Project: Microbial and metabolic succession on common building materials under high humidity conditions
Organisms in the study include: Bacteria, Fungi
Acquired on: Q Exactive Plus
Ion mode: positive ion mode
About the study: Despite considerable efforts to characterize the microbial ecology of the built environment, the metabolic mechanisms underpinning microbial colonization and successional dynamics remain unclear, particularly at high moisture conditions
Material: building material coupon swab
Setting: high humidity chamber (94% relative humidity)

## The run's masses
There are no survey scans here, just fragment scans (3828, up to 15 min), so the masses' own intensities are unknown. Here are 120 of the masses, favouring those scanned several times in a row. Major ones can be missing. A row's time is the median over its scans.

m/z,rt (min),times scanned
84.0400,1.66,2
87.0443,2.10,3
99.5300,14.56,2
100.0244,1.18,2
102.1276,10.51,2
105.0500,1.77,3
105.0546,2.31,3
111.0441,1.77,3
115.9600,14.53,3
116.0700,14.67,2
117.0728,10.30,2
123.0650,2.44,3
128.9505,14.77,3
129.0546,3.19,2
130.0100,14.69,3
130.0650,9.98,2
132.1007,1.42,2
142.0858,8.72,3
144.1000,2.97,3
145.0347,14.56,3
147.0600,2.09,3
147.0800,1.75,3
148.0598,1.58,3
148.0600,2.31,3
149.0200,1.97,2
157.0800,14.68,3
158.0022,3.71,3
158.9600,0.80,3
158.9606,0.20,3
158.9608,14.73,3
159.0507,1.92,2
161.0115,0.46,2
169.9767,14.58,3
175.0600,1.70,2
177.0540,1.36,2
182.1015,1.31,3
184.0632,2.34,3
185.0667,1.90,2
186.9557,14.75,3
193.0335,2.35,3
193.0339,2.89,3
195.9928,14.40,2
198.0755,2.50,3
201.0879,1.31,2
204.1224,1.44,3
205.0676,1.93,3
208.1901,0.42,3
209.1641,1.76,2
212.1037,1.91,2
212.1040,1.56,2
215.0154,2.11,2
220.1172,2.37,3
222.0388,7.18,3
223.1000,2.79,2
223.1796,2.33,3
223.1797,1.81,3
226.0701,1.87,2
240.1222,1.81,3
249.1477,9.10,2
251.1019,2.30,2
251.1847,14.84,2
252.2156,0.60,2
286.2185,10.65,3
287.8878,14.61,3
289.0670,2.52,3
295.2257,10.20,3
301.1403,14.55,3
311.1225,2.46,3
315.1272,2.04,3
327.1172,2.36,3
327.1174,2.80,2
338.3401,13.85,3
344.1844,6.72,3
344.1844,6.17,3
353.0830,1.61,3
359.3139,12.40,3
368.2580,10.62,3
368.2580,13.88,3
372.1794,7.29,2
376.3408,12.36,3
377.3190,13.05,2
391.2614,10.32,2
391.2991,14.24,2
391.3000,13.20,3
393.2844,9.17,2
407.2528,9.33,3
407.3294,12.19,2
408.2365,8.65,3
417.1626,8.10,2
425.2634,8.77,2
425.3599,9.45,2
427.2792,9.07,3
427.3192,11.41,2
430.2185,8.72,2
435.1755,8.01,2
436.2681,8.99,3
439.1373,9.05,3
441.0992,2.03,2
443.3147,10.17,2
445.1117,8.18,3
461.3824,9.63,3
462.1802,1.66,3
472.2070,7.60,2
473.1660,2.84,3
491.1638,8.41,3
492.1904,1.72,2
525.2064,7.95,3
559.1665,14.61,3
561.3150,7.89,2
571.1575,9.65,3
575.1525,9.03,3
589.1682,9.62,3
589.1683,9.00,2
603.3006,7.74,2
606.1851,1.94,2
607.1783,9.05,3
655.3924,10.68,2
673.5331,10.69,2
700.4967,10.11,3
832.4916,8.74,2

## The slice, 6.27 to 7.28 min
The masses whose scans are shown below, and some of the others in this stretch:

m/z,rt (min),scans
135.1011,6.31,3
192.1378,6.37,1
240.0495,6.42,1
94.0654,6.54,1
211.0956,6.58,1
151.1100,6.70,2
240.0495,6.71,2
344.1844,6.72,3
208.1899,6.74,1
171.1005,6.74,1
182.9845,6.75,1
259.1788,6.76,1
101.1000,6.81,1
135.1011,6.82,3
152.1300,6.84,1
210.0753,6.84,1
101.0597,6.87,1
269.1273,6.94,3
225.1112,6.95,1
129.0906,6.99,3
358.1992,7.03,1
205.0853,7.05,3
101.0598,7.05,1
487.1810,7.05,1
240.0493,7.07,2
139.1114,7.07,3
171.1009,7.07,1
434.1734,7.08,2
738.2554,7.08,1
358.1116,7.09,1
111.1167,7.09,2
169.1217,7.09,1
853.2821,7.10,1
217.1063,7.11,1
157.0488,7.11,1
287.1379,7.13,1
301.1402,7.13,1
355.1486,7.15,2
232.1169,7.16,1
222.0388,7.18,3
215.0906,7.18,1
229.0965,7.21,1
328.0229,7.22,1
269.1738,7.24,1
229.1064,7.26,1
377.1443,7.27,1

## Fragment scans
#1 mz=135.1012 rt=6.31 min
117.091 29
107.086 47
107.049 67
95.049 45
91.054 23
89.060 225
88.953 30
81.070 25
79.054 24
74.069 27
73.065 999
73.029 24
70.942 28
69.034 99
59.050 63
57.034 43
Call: Ion formula C6H15O3+; adduct and structure open. Confidence 1.00.
Peak formulas, by exact mass:
57.034 C3H5O+
59.050 C3H7O+ (C3H8O2 lost)
69.034 C4H5O+
73.065 C4H9O+ (C2H6O2 lost)
89.060 C4H9O2+ (C2H6O lost)

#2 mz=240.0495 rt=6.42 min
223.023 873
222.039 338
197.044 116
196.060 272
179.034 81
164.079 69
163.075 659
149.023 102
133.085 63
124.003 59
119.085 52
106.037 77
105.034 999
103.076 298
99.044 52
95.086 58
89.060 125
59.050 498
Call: Ion formula C10H10NO6+; adduct and structure open. Confidence 0.99.
Peak formulas, by exact mass:
99.044 C5H7O2+
105.034 C7H5O+
149.023 C8H5O3+ (C2H5NO3 lost)
179.034 C9H7O4+ (CH3NO2 lost)
196.060 C9H10NO4+ (CO2 lost)
197.044 C9H9O5+ (HNCO lost)
222.039 C10H8NO5+ (H2O lost)
223.023 C10H7O6+ (NH3 lost)

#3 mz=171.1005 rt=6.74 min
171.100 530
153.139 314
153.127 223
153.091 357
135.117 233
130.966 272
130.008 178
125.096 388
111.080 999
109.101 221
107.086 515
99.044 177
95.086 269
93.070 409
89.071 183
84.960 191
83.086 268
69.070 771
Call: C9H15O3+; most likely C9H14O3 as [M+H]+. No structure assigned. Confidence 0.91.
Structure candidates for C9H14O3 [M+H]+, most likely first:
0.18 4-hydroxybut-2-enyl 2-methylbut-2-enoate, CC=C(C)C(=O)OCC=CCO
0.04 [(Z)-hex-2-enyl] 2-oxopropanoate, CCCC=CCOC(=O)C(C)=O
0.78 none of these
Peak formulas, by exact mass:
69.070 C5H9+
83.086 C6H11+ (C3H4O3 lost)
93.070 C7H9+ (C2H6O3 lost)
95.086 C7H11+ (C2H4O3 lost)
99.044 C5H7O2+ (C4H8O lost)
107.086 C8H11+ (CH2O2 + H2O lost)
109.101 C8H13+ (CH2O3 lost)
111.080 C7H11O+ (C2H4O2 lost)
125.096 C8H13O+ (CH2O2 lost)
153.091 C9H13O2+ (H2O lost)
171.100 precursor

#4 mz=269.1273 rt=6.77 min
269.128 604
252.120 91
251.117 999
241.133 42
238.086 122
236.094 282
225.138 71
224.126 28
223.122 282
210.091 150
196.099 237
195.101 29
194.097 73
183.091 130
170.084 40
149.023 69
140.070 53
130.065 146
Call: C16H17N2O2+; most likely C16H16N2O2 as [M+H]+. No structure assigned. Confidence 0.87.
Structure candidates for C16H16N2O2 [M+H]+, most likely first:
0.48 Rugulovasine B, CNC1Cc2c[nH]c3cccc(c23)C12C=C(C)C(=O)O2
0.17 CC1=CC2(O)c3cccc4[nH]cc(c34)CC2N(C)C1=O
0.35 none of these
Peak formulas, by exact mass:
130.065 C9H8N+
140.070 C7H10NO2+
183.091 C12H11N2+ (C4H6O2 lost)
194.097 C14H12N+ (C2H5NO2 lost)
196.099 C13H12N2+•
210.091 C14H12NO+ (C2H5NO lost)
223.122 C15H15N2+ (CH2O2 lost)
225.138 C15H17N2+ (CO2 lost)
236.094 C15H12N2O+•
238.086 C15H12NO2+ (CH5N lost)
241.133 C15H17N2O+ (CO lost)
251.117 C16H15N2O+ (H2O lost)
269.128 precursor

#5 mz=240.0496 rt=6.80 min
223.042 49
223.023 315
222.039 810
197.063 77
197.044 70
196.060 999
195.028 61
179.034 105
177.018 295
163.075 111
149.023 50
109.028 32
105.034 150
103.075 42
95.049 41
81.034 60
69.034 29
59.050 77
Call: Ion formula C10H10NO6+; adduct and structure open. Confidence 0.95.
Peak formulas, by exact mass:
81.034 C5H5O+
95.049 C6H7O+
105.034 C7H5O+
149.023 C8H5O3+ (C2H5NO3 lost)
177.018 C9H5O4+ (CH5NO2 lost)
179.034 C9H7O4+ (CH3NO2 lost)
195.028 C9H7O5+ (CH3NO lost)
196.060 C9H10NO4+ (CO2 lost)
197.044 C9H9O5+ (HNCO lost)
222.039 C10H8NO5+ (H2O lost)
223.023 C10H7O6+ (NH3 lost)

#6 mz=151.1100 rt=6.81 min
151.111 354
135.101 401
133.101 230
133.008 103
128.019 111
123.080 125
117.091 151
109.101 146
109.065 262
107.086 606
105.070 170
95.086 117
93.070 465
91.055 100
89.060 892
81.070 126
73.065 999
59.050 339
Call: Ion formula C10H15O+; adduct and structure open. Confidence 0.92.
Peak formulas, by exact mass:
59.050 C3H7O+ (C7H8 lost)
73.065 C4H9O+ (C6H6 lost)
81.070 C6H9+ (C4H6O lost)
91.055 C7H7+ (C3H8O lost)
93.070 C7H9+ (C3H6O lost)
95.086 C7H11+ (C3H4O lost)
105.070 C8H9+ (C2H6O lost)
107.086 C8H11+ (C2H4O lost)
109.065 C7H9O+ (C3H6 lost)
109.101 C8H13+ (C2H2O lost)
123.080 C8H11O+ (C2H4 lost)
133.101 C10H13+ (H2O lost)
151.111 precursor

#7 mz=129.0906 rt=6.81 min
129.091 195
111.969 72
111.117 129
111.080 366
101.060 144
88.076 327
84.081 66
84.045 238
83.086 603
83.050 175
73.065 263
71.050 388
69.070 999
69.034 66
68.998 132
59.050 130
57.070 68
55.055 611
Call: C7H13O2+; most likely C7H12O2 as [M+H]+. No structure assigned. Confidence 0.92.
Peak formulas, by exact mass:
55.055 C4H7+ (C3H6O2 lost)
57.070 C4H9+ (C3H4O2 lost)
59.050 C3H7O+ (C4H6O lost)
69.034 C4H5O+ (C3H8O lost)
69.070 C5H9+ (C2H4O2 lost)
71.050 C4H7O+ (C3H6O lost)
73.065 C4H9O+ (C3H4O lost)
83.050 C5H7O+ (C2H6O lost)
83.086 C6H11+ (CH2O2 lost)
101.060 C5H9O2+ (C2H4 lost)
111.080 C7H11O+ (H2O lost)
129.091 precursor

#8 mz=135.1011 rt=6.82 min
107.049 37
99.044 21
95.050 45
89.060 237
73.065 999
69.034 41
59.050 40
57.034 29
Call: Ion formula C6H15O3+; adduct and structure open. Confidence 1.00. Likely class: Organooxygen compounds.
Peak formulas, by exact mass:
59.050 C3H7O+ (C3H8O2 lost)
69.034 C4H5O+
73.065 C4H9O+ (C2H6O2 lost)
89.060 C4H9O2+ (C2H6O lost)

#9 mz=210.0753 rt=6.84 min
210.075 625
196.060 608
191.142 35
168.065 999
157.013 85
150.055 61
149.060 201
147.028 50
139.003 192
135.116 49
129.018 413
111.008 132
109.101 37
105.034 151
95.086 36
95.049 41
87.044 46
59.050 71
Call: Ion formula C10H12NO4+; adduct and structure open. Confidence 1.00. Likely class: Pyridines and derivatives.
Peak formulas, by exact mass:
59.050 C3H7O+
87.044 C4H7O2+
95.049 C6H7O+
105.034 C7H5O+
111.008 C5H3O3+ (C5H9NO lost)
129.018 C5H5O4+ (C5H7N lost)
149.060 C9H9O2+ (CH3NO2 lost)
150.055 C8H8NO2+ (C2H4O2 lost)
168.065 C8H10NO3+ (C2H2O lost)
196.060 C9H10NO4+ (CH2 lost)
210.075 precursor

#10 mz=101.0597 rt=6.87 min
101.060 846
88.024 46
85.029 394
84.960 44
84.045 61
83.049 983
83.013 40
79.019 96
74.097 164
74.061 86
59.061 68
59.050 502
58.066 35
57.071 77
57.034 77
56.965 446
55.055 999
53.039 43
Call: C5H9O2+; most likely C5H8O2 as [M+H]+. No structure assigned. Confidence 0.99.
Structure candidates for C5H8O2 [M+H]+, most likely first:
0.35 Acetylacetone, CC(=O)CC(C)=O
0.10 4-Oxopentanal, CC(=O)CCC=O
0.09 Glutaraldehyde, O=CCCCC=O
0.46 none of these
Peak formulas, by exact mass:
53.039 C4H5+ (CH4O2 lost)
55.055 C4H7+ (CH2O2 lost)
57.034 C3H5O+ (C2H4O lost)
57.071 C4H9+ (CO2 lost)
59.050 C3H7O+ (C2H2O lost)
83.049 C5H7O+ (H2O lost)
85.029 C4H5O2+ (CH4 lost)
101.060 precursor

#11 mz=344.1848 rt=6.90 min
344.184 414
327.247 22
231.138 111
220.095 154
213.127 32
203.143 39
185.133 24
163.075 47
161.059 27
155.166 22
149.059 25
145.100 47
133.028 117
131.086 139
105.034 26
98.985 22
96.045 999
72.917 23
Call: Ion formula C20H26NO4+; adduct and structure open. Confidence 0.99.
Peak formulas, by exact mass:
96.045 C5H6NO+
131.086 C10H11+
133.028 C8H5O2+
145.100 C11H13+
163.075 C10H11O2+
231.138 C15H19O2+
344.184 precursor

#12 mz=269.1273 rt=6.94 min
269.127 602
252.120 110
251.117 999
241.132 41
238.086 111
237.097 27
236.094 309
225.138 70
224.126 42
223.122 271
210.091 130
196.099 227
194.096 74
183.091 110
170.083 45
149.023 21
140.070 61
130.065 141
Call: C16H17N2O2+; most likely C16H16N2O2 as [M+H]+. No structure assigned. Confidence 0.87.
Structure candidates for C16H16N2O2 [M+H]+, most likely first:
0.48 Rugulovasine B, CNC1Cc2c[nH]c3cccc(c23)C12C=C(C)C(=O)O2
0.17 CC1=CC2(O)c3cccc4[nH]cc(c34)CC2N(C)C1=O
0.35 none of these
Peak formulas, by exact mass:
130.065 C9H8N+
140.070 C7H10NO2+
183.091 C12H11N2+ (C4H6O2 lost)
194.096 C14H12N+ (C2H5NO2 lost)
196.099 C13H12N2+•
210.091 C14H12NO+ (C2H5NO lost)
223.122 C15H15N2+ (CH2O2 lost)
225.138 C15H17N2+ (CO2 lost)
236.094 C15H12N2O+•
238.086 C15H12NO2+ (CH5N lost)
241.132 C15H17N2O+ (CO lost)
251.117 C16H15N2O+ (H2O lost)
269.127 precursor

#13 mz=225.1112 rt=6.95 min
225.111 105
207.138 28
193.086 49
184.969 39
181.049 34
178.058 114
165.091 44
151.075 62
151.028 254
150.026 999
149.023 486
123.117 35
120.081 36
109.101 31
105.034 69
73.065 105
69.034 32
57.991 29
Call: Best ion formula, uncertain: C12H17O4+. Another ion of the same compound would help confirm this. Much of the strong signal is not assigned to this ion.

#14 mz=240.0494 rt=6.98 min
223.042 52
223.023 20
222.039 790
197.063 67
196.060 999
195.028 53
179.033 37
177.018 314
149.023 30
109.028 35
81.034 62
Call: Ion formula C10H10NO6+; adduct and structure open. Confidence 0.95.
Peak formulas, by exact mass:
81.034 C5H5O+
177.018 C9H5O4+ (CH5NO2 lost)
195.028 C9H7O5+ (CH3NO lost)
196.060 C9H10NO4+ (CO2 lost)
222.039 C10H8NO5+ (H2O lost)

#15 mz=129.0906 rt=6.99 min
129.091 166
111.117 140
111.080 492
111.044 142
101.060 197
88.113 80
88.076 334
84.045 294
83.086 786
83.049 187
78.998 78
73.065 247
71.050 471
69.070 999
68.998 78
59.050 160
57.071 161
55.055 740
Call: C7H13O2+; most likely C7H12O2 as [M+H]+. No structure assigned. Confidence 0.92.
Peak formulas, by exact mass:
55.055 C4H7+ (C3H6O2 lost)
57.071 C4H9+ (C3H4O2 lost)
59.050 C3H7O+ (C4H6O lost)
69.070 C5H9+ (C2H4O2 lost)
71.050 C4H7O+ (C3H6O lost)
73.065 C4H9O+ (C3H4O lost)
83.049 C5H7O+ (C2H6O lost)
83.086 C6H11+ (CH2O2 lost)
101.060 C5H9O2+ (C2H4 lost)
111.080 C7H11O+ (H2O lost)
129.091 precursor

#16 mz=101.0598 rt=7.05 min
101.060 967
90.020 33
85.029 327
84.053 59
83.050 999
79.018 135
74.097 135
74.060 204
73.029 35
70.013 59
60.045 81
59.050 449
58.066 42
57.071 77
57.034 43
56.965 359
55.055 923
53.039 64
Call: C5H9O2+; most likely C5H8O2 as [M+H]+. No structure assigned. Confidence 0.99.
Structure candidates for C5H8O2 [M+H]+, most likely first:
0.35 Acetylacetone, CC(=O)CC(C)=O
0.10 4-Oxopentanal, CC(=O)CCC=O
0.09 Glutaraldehyde, O=CCCCC=O
0.46 none of these
Peak formulas, by exact mass:
53.039 C4H5+ (CH4O2 lost)
55.055 C4H7+ (CH2O2 lost)
57.034 C3H5O+ (C2H4O lost)
57.071 C4H9+ (CO2 lost)
59.050 C3H7O+ (C2H2O lost)
83.050 C5H7O+ (H2O lost)
85.029 C4H5O2+ (CH4 lost)
101.060 precursor

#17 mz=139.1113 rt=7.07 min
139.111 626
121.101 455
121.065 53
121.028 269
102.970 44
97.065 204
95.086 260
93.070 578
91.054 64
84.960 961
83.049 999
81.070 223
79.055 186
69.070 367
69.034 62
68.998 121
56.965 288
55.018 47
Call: Ion formula C9H15O+; adduct and structure open. Confidence 1.00.
Structure candidates for C9H14O [M+H]+, most likely first:
0.14 Trans,cis-2,6-Nonadienal, CCC=CCCC=CC=O
0.05 7-methyloct-6-en-1-yn-3-ol, C#CC(O)CCC=C(C)C
0.05 CC(C)C1C=CC(=O)CC1
0.76 none of these
Peak formulas, by exact mass:
55.018 C3H3O+ (C6H12 lost)
69.034 C4H5O+ (C5H10 lost)
69.070 C5H9+ (C4H6O lost)
79.055 C6H7+ (C3H8O lost)
81.070 C6H9+ (C3H6O lost)
83.049 C5H7O+ (C4H8 lost)
91.054 C7H7+
93.070 C7H9+ (C2H6O lost)
95.086 C7H11+ (C2H4O lost)
97.065 C6H9O+ (C3H6 lost)
121.101 C9H13+ (H2O lost)
139.111 precursor

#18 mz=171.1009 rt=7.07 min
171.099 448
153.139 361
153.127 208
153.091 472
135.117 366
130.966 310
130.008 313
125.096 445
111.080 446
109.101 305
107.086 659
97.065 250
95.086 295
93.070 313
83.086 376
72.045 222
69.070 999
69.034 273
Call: Ion formula C9H15O3+; adduct and structure open. Confidence 1.00.
Peak formulas, by exact mass:
69.034 C4H5O+
69.070 C5H9+
83.086 C6H11+ (C3H4O3 lost)
93.070 C7H9+ (C2H6O3 lost)
95.086 C7H11+ (C2H4O3 lost)
97.065 C6H9O+ (C3H6O2 lost)
107.086 C8H11+ (CH2O2 + H2O lost)
109.101 C8H13+ (CH2O3 lost)
111.080 C7H11O+ (C2H4O2 lost)
125.096 C8H13O+ (CH2O2 lost)
153.091 C9H13O2+ (H2O lost)

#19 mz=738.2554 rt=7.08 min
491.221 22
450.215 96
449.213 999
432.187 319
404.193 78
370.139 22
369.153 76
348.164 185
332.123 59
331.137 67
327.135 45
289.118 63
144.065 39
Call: [M+H]+ of C30H39N7O15; a weak lead is COc1ccc(C=C2NC(=O)C(CCCNC(=N)N)NC2=O)cc1OCCC(NC(=O)CC(O)(CC(=O)NC(CC(=O)O)C(=O)O)C(=O)O)C(=O)O or something close to it. Confidence 0.52. Likely class: Carboxylic acids and derivatives.
Structure candidates for C30H39N7O15 [M+H]+, most likely first:
0.41 COc1ccc(C=C2NC(=O)C(CCCNC(=N)N)NC2=O)cc1OCCC(NC(=O)CC(O)(CC(=O)NC(CC(=O)O)C(=O)O)C(=O)O)C(=O)O
0.04 NC(N)=NCCCCC1NC(=O)C(=Cc2ccc(O)c(OCCC(NC(=O)CC(O)(CC(=O)NC(CC(=O)O)C(=O)O)C(=O)O)C(=O)O)c2)NC1=O (in silico)
0.55 none of these
Peak formulas, by exact mass:
332.123 C16H18N3O5+

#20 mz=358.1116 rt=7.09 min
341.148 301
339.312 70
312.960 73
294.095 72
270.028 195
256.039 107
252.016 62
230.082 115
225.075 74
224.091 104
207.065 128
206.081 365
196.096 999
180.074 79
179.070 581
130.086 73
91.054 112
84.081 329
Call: Best ion formula, uncertain: C15H20NO9+. The call may need more than this one scan. Confidence 0.61.
Peak formulas, by exact mass:
84.081 C5H10N+
91.054 C7H7+
130.086 C6H12NO2+
179.070 C10H11O3+
196.096 C10H14NO3+
206.081 C11H12NO3+
207.065 C11H11O4+
224.091 C11H14NO4+
225.075 C11H13O5+
230.082 C13H12NO3+

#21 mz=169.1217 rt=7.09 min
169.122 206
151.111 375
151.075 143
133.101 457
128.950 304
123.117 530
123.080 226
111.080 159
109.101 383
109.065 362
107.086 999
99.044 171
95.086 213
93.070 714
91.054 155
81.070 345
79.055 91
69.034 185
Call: C10H17O2+; most likely C10H16O2 as [M+H]+. No structure assigned. Confidence 0.92.
Peak formulas, by exact mass:
69.034 C4H5O+
79.055 C6H7+ (C4H10O2 lost)
81.070 C6H9+ (C4H8O2 lost)
91.054 C7H7+
93.070 C7H9+ (C3H8O2 lost)
95.086 C7H11+ (C3H6O2 lost)
99.044 C5H7O2+ (C5H10 lost)
107.086 C8H11+ (C2H6O2 lost)
109.065 C7H9O+ (C3H8O lost)
109.101 C8H13+ (C2H4O2 lost)
111.080 C7H11O+ (C3H6O lost)
123.080 C8H11O+ (C2H6O lost)
123.117 C9H15+ (CH2O2 lost)
133.101 C10H13+ (2 H2O lost)
151.111 C10H15O+ (H2O lost)
169.122 precursor

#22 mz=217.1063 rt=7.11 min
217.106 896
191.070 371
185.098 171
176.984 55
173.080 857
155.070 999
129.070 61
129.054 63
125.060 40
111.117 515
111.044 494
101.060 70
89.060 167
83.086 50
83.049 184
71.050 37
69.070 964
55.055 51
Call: C10H17O5+; most likely C10H16O5 as [M+H]+. No structure assigned. Confidence 0.86.
Peak formulas, by exact mass:
55.055 C4H7+
69.070 C5H9+
83.049 C5H7O+
83.086 C6H11+
89.060 C4H9O2+
101.060 C5H9O2+
111.044 C6H7O2+
111.117 C8H15+
125.060 C7H9O2+ (C3H8O3 lost)
129.054 C6H9O3+ (C4H8O2 lost)
155.070 C8H11O3+ (C2H6O2 lost)
173.080 C8H13O4+ (C2H4O lost)
217.106 precursor

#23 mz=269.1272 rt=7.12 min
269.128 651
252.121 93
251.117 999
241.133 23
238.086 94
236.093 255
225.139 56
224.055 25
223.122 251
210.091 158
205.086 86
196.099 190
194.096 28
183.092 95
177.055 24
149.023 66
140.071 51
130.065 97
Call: C16H17N2O2+; most likely C16H16N2O2 as [M+H]+. No structure assigned. Confidence 0.86.
Structure candidates for C16H16N2O2 [M+H]+, most likely first:
0.48 Rugulovasine B, CNC1Cc2c[nH]c3cccc(c23)C12C=C(C)C(=O)O2
0.17 CC1=CC2(O)c3cccc4[nH]cc(c34)CC2N(C)C1=O
0.35 none of these
Peak formulas, by exact mass:
130.065 C9H8N+
140.071 C7H10NO2+
183.092 C12H11N2+ (C4H6O2 lost)
196.099 C13H12N2+•
210.091 C14H12NO+ (C2H5NO lost)
223.122 C15H15N2+ (CH2O2 lost)
225.139 C15H17N2+ (CO2 lost)
236.093 C15H12N2O+•
238.086 C15H12NO2+ (CH5N lost)
251.117 C16H15N2O+ (H2O lost)
269.128 precursor

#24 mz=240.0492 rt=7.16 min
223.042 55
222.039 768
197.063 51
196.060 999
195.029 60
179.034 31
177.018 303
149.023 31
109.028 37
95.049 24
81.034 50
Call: Ion formula C10H10NO6+; adduct and structure open. Confidence 0.95.
Peak formulas, by exact mass:
81.034 C5H5O+
177.018 C9H5O4+ (CH5NO2 lost)
195.029 C9H7O5+ (CH3NO lost)
196.060 C9H10NO4+ (CO2 lost)
222.039 C10H8NO5+ (H2O lost)

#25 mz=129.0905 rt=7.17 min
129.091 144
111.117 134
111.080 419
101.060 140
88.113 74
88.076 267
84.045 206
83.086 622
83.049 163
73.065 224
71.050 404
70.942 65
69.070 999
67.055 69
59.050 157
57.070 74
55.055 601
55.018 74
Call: C7H13O2+; most likely C7H12O2 as [M+H]+. No structure assigned. Confidence 0.92.
Peak formulas, by exact mass:
55.018 C3H3O+ (C4H10O lost)
55.055 C4H7+ (C3H6O2 lost)
57.070 C4H9+ (C3H4O2 lost)
59.050 C3H7O+ (C4H6O lost)
67.055 C5H7+ (C2H6O2 lost)
69.070 C5H9+ (C2H4O2 lost)
71.050 C4H7O+ (C3H6O lost)
73.065 C4H9O+ (C3H4O lost)
83.049 C5H7O+ (C2H6O lost)
83.086 C6H11+ (CH2O2 lost)
101.060 C5H9O2+ (C2H4 lost)
111.080 C7H11O+ (H2O lost)
129.091 precursor

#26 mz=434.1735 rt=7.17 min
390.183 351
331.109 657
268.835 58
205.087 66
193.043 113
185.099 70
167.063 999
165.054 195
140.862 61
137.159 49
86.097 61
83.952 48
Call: By mass alone: 86.097 C5H12N+. Candidate ion formulas, none certain: C21H28N3O5S+ 0.33.

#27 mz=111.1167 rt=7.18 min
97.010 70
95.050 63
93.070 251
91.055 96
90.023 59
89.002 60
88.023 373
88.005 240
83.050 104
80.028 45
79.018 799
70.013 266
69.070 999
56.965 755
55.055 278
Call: Ion formula C8H15+; adduct and structure open. A better scan would help confirm this.

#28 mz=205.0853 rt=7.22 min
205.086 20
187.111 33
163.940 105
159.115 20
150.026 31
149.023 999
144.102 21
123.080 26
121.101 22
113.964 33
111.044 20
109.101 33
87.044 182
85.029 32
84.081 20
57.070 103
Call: [M+H-H2O]+ of C12H14O4; best candidate, uncertain: Monobutyl phthalate, CCCCOC(=O)c1ccccc1C(=O)O. Confidence 0.65.
Structure candidates for C12H14O4 [M+H-H2O]+, most likely first:
0.65 Monobutyl phthalate, CCCCOC(=O)c1ccccc1C(=O)O
0.35 none of these
Peak formulas, by exact mass:
57.070 C4H9+
87.044 C4H7O2+
149.023 C8H5O3+ (C4H8 lost)
205.086 precursor

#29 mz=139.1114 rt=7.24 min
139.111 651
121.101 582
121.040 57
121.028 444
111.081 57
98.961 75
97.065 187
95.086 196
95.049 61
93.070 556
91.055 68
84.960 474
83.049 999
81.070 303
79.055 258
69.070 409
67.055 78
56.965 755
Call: Ion formula C9H15O+; adduct and structure open. Confidence 1.00.
Structure candidates for C9H14O [M+H]+, most likely first:
0.14 Trans,cis-2,6-Nonadienal, CCC=CCCC=CC=O
0.05 7-methyloct-6-en-1-yn-3-ol, C#CC(O)CCC=C(C)C
0.05 CC(C)C1C=CC(=O)CC1
0.76 none of these
Peak formulas, by exact mass:
67.055 C5H7+ (C4H8O lost)
69.070 C5H9+ (C4H6O lost)
79.055 C6H7+ (C3H8O lost)
81.070 C6H9+ (C3H6O lost)
83.049 C5H7O+ (C4H8 lost)
91.055 C7H7+
93.070 C7H9+ (C2H6O lost)
95.049 C6H7O+ (C3H8 lost)
95.086 C7H11+ (C2H4O lost)
97.065 C6H9O+ (C3H6 lost)
111.081 C7H11O+ (C2H4 lost)
121.101 C9H13+ (H2O lost)
139.111 precursor

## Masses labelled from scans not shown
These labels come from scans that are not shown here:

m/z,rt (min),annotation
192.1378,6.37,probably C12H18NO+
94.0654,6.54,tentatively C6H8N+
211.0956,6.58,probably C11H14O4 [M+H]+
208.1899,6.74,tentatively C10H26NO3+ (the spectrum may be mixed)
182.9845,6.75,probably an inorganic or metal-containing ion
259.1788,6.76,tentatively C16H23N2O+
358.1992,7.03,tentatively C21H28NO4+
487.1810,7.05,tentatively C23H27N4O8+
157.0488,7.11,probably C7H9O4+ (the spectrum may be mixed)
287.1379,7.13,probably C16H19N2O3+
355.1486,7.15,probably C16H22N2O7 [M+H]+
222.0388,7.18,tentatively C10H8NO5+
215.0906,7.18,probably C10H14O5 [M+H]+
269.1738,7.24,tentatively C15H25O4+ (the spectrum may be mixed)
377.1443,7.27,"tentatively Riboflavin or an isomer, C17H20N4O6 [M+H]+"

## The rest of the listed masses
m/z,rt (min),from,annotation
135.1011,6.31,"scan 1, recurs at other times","C6H15O3+ (perhaps background, or a peak's tail)"
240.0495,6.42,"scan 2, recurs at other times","C10H10NO6+ (perhaps background, or a peak's tail)"
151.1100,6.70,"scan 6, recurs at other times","C10H15O+ (perhaps background, or a peak's tail)"
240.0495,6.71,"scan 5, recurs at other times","C10H10NO6+ (perhaps background, or a peak's tail)"
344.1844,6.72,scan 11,C20H26NO4+
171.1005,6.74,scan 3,probably C9H14O3 [M+H]+
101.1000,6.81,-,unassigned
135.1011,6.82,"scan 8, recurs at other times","C6H15O3+ (perhaps background, or a peak's tail)"
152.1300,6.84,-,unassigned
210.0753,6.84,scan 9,C10H12NO4+
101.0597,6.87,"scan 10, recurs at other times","probably C5H8O2 [M+H]+ (perhaps background, or a peak's tail)"
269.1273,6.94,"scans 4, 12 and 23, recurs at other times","probably C16H16N2O2 [M+H]+ (perhaps background, or a peak's tail)"
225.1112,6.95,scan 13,tentatively C12H17O4+ (the spectrum may be mixed)
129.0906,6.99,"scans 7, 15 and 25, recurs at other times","probably C7H12O2 [M+H]+ (perhaps background, or a peak's tail)"
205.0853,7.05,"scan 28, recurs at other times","tentatively Monobutyl phthalate, C12H14O4 [M+H-H2O]+, usually a lab contaminant (perhaps background, or a peak's tail)"
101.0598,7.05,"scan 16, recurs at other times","probably C5H8O2 [M+H]+ (perhaps background, or a peak's tail)"
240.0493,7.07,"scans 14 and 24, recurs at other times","C10H10NO6+ (perhaps background, or a peak's tail)"
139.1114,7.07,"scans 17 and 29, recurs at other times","C9H15O+ (perhaps background, or a peak's tail)"
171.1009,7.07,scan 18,C9H15O3+
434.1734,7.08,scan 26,unassigned
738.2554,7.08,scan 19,"tentatively COc1ccc(C=C2NC(=O)C(CCCNC(=N)N)NC2=O)cc1OCCC(NC(=O)CC(O)(CC(=O)NC(CC(=O)O)C(=O)O)C(=O)O)C(=O)O or an isomer, C30H39N7O15 [M+H]+"
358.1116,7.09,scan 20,tentatively C15H20NO9+
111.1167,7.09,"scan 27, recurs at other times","probably C8H15+ (perhaps background, or a peak's tail)"
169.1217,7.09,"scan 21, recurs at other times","probably C10H16O2 [M+H]+ (perhaps background, or a peak's tail)"
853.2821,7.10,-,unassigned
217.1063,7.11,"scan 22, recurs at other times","probably C10H16O5 [M+H]+ (perhaps background, or a peak's tail)"
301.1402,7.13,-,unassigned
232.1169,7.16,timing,probably [M+NH4]+ of the molecule that gives 215.0906 (C10H14O5)
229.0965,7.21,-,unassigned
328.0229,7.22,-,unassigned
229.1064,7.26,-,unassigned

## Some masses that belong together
- At 7.18 min, 2 masses probably come from one molecule, C10H14O5: 215.0906 [M+H]+ and 232.1169 [M+NH4]+.